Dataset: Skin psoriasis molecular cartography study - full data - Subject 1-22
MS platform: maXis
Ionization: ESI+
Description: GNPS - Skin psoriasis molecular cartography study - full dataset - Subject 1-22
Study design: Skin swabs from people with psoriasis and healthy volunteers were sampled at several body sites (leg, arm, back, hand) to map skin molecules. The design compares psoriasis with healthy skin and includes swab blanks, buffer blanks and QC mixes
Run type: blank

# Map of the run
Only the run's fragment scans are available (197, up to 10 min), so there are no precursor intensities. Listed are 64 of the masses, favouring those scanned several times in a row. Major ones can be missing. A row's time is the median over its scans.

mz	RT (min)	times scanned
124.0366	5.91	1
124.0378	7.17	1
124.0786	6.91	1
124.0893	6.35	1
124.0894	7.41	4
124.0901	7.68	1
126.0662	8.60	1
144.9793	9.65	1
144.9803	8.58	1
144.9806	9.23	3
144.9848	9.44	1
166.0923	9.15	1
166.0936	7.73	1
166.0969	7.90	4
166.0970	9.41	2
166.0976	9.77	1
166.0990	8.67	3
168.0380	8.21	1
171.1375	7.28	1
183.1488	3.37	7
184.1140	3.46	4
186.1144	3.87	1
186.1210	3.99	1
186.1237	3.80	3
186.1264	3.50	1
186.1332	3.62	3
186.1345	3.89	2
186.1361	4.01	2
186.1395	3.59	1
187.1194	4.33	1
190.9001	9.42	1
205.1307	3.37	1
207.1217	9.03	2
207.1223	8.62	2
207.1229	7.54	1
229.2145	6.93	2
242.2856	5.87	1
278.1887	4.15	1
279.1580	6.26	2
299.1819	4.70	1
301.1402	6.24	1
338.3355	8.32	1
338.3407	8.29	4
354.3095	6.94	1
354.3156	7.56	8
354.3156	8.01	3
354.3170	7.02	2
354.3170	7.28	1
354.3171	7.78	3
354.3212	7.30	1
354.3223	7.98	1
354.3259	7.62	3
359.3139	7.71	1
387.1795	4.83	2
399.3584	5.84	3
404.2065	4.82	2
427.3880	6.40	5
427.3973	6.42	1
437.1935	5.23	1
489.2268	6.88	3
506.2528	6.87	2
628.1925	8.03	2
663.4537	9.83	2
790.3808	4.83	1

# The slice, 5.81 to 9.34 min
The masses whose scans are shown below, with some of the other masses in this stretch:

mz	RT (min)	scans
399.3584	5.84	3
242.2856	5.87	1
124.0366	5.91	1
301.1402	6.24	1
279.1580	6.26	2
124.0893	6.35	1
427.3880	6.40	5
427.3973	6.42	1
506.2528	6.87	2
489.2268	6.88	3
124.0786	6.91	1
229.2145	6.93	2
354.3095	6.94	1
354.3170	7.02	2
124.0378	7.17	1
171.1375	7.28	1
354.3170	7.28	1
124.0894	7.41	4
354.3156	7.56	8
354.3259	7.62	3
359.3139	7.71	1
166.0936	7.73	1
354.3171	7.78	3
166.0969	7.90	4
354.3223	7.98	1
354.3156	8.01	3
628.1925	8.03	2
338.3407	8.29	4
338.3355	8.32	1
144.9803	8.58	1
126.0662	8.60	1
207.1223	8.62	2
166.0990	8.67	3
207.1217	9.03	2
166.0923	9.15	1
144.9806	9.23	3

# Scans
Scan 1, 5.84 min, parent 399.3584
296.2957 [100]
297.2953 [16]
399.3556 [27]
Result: Likely pendecamaine, CCCCCCCCCCCCCCCC(=O)NCCC[N+](C)(C)CC(=O)[O-] or a close isomer (C23H46N2O3, [M+H]+). Confidence 0.80. Likely class: Carboxylic acids and derivatives.
Peak assignments:
399.3556 C23H47N2O3+ (precursor)
296.2957 C19H38NO+ loss of C4H9NO2

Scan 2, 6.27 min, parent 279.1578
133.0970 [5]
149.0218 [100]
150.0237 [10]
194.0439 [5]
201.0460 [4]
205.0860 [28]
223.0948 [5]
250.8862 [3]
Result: Composition C16H23O4+; not identified further. This scan alone may not settle the call. Some main peaks are unassigned, so the spectrum may be mixed.

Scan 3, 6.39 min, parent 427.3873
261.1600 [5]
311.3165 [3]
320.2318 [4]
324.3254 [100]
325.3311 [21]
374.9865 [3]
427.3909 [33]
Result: [M+H]+ of C25H50N2O3; a weak lead is carboxymethyl-dimethyl-[3-(octadecanoylamino)propyl]azanium, CCCCCCCCCCCCCCCCCC(=O)NCCC[N+](C)(C)CC(=O)[O-] or something close to it. This scan alone may not settle the call. Confidence 0.55.
Peak assignments:
427.3909 C25H51N2O3+ (precursor)
324.3254 C21H42NO+ loss of C4H9NO2

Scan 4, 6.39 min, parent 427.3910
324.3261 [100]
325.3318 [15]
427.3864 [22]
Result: [M+H]+ of C25H50N2O3; a weak lead is carboxymethyl-dimethyl-[3-(octadecanoylamino)propyl]azanium, CCCCCCCCCCCCCCCCCC(=O)NCCC[N+](C)(C)CC(=O)[O-] or something close to it. Confidence 0.69.
Peak assignments:
427.3864 C25H51N2O3+ (precursor)
324.3261 C21H42NO+ loss of C4H9NO2

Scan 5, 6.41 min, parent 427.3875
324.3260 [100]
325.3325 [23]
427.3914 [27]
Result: [M+H]+ of C25H50N2O3; a weak lead is carboxymethyl-dimethyl-[3-(octadecanoylamino)propyl]azanium, CCCCCCCCCCCCCCCCCC(=O)NCCC[N+](C)(C)CC(=O)[O-] or something close to it. Confidence 0.69.
Peak assignments:
427.3914 C25H51N2O3+ (precursor)
324.3260 C21H42NO+ loss of C4H9NO2

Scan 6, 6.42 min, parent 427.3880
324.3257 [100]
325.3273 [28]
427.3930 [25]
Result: [M+H]+ of C25H50N2O3; a weak lead is carboxymethyl-dimethyl-[3-(octadecanoylamino)propyl]azanium, CCCCCCCCCCCCCCCCCC(=O)NCCC[N+](C)(C)CC(=O)[O-] or something close to it. This scan alone may not settle the call. Confidence 0.55.
Peak assignments:
427.3930 C25H51N2O3+ (precursor)
324.3257 C21H42NO+ loss of C4H9NO2

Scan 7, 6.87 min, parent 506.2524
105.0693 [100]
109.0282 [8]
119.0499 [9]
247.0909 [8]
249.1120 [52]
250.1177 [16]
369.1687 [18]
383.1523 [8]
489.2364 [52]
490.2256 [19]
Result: Likely formula C30H32O6 ([M+NH4]+, ion C30H36NO6+). This scan alone may not settle the call. Confidence 0.86.
Peak assignments:
490.2256 C29H32NO6+ loss of CH4
369.1687 C22H25O5+ loss of C8H11NO
249.1120 C14H17O4+
119.0499 C8H7O+
109.0282 C6H5O2+
105.0693 C8H9+
Chance of each structure for C30H32O6 [M+NH4]+:
Cc1ccc(C2OCC(C3OC(c4ccc(C)cc4)OC4COC(c5ccc(C)cc5)OC43)O2)cc1 (18%)
other (82%)

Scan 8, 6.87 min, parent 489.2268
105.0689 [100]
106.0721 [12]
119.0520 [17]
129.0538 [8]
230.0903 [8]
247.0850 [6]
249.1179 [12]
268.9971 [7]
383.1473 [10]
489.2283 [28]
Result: Comes out with scan 7, and together they fit one molecule, C30H32O6, as [M+NH4]+ there and [M+H]+ here. That would make the ion C30H33O6+.
Peak assignments:
489.2283 C30H33O6+ (precursor)
383.1473 C22H23O6+ loss of C8H10
129.0538 C6H9O3+
105.0689 C8H9+

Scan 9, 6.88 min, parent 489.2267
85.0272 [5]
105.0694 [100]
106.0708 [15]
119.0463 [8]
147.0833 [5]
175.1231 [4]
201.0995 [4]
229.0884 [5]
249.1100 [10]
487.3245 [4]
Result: Comes out with scan 7, and the two masses fit one molecule, C30H32O6, as [M+NH4]+ there and [M+H]+ here. So this ion is probably C30H33O6+.
Peak assignments:
249.1100 C14H17O4+
105.0694 C8H9+
85.0272 C4H5O2+

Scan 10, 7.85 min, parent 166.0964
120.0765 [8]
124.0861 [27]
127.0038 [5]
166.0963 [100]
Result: Likely formula C8H11N3O ([M+H]+, ion C8H12N3O+). This scan alone may not settle the call. Confidence 0.71.
Peak assignments:
166.0963 C8H12N3O+ (precursor)
124.0861 C6H10N3+ loss of C2H2O
Chance of each structure for C8H11N3O [M+H]+:
N-(4,6-dimethylpyrimidin-2-yl)acetamide, CC(=O)Nc1nc(C)cc(C)n1 (15%)
other (85%)

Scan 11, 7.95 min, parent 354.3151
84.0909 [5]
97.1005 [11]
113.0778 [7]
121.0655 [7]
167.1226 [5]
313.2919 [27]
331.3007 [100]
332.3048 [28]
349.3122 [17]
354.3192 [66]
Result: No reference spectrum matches. No formula scored well. By mass alone: 121.0655 C8H9O+, 97.1005 C7H13+.

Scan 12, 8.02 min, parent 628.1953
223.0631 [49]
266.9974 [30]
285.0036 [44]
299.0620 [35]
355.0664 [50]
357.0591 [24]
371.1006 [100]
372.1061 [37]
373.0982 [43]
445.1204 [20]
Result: Reads as siloxane background ion. This scan alone may not settle the call. Confidence 0.93.

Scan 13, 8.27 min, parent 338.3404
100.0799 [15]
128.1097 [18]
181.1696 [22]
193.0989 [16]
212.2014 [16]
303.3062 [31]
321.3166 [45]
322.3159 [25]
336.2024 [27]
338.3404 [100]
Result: Likely formula C22H43NO ([M+H]+, ion C22H44NO+).

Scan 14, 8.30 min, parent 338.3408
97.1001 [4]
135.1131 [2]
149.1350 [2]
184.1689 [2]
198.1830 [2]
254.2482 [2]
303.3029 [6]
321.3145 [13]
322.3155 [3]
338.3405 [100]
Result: Probably FA 22:1 amide, C22H43NO, as [M+H]+. Confidence 0.74.
Peak assignments:
338.3405 C22H44NO+ (precursor)
321.3145 C22H41O+ loss of NH3
303.3029 C22H39+ loss of H2O + NH3
254.2482 C16H32NO+ loss of C6H12
184.1689 C11H22NO+ loss of C11H22
97.1001 C7H13+

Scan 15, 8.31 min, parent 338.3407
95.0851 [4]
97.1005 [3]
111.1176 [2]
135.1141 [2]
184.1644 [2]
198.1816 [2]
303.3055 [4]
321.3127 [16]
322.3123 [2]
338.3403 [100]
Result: Probably FA 22:1 amide, C22H43NO, as [M+H]+. Confidence 0.74.
Peak assignments:
338.3403 C22H44NO+ (precursor)
322.3123 C21H40NO+ loss of CH4
321.3127 C22H41O+ loss of NH3
303.3055 C22H39+ loss of H2O + NH3
111.1176 C8H15+
97.1005 C7H13+
95.0851 C7H11+

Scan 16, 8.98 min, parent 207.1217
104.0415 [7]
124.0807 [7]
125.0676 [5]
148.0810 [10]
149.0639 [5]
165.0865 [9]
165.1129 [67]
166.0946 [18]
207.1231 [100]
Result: Best ion formula, uncertain: C8H16N4NaO+. This ion alone may not settle the call. Confidence 0.78.
Peak assignments:
207.1231 C8H16N4NaO+ (precursor)
166.0946 C6H13N3NaO+ loss of C2H3N
165.1129 C8H13N4+
125.0676 C4H10N2NaO+ loss of C4H6N2

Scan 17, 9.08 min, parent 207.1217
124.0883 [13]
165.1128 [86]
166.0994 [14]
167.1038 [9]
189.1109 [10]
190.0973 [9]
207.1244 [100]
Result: Likely formula C10H14N4O ([M+H]+, ion C10H15N4O+). Confidence 0.83.
Peak assignments:
207.1244 C10H15N4O+ (precursor)
190.0973 C10H12N3O+ loss of NH3
165.1128 C8H13N4+ loss of C2H2O

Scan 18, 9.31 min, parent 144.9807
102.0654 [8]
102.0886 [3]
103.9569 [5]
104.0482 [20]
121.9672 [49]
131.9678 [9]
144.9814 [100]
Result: Reads as inorganic or metal-containing ion. Confidence 0.80.

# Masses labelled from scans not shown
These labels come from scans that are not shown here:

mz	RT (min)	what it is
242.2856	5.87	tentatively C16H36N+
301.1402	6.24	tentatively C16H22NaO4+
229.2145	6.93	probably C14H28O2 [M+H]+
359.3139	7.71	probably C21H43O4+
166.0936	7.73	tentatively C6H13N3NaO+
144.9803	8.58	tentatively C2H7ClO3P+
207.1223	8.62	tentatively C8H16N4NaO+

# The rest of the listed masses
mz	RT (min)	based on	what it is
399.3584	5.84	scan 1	likely pendecamaine or an isomer, C23H46N2O3 [M+H]+, usually a lab contaminant
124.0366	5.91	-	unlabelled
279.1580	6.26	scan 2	probably C16H23O4+ (the spectrum may be mixed)
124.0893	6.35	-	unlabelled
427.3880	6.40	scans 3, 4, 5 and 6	tentatively carboxymethyl-dimethyl-[3-(octadecanoylamino)propyl]azanium or an isomer, C25H50N2O3 [M+H]+, usually a lab contaminant
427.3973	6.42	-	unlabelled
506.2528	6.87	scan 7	probably C30H32O6 [M+NH4]+
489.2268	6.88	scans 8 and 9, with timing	probably [M+H]+ of the molecule that gives 506.2528 (C30H32O6)
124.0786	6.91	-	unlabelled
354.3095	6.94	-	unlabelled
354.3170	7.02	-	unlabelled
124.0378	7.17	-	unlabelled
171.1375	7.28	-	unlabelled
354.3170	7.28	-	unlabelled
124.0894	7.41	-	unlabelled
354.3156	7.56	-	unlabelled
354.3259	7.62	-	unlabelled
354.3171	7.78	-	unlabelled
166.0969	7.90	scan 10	probably C8H11N3O [M+H]+
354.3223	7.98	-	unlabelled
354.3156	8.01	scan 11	unlabelled
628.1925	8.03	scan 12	probably a siloxane background ion
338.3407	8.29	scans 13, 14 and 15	likely FA 22:1 amide, C22H43NO [M+H]+, usually a lab contaminant
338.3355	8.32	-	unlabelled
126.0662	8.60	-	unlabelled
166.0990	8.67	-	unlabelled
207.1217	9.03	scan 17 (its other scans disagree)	probably C10H14N4O [M+H]+
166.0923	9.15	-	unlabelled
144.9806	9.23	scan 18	probably an inorganic or metal-containing ion

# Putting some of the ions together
- At 6.87 min, 2 masses probably come from one molecule, C30H32O6: 506.2528 [M+NH4]+ and 489.2268 [M+H]+.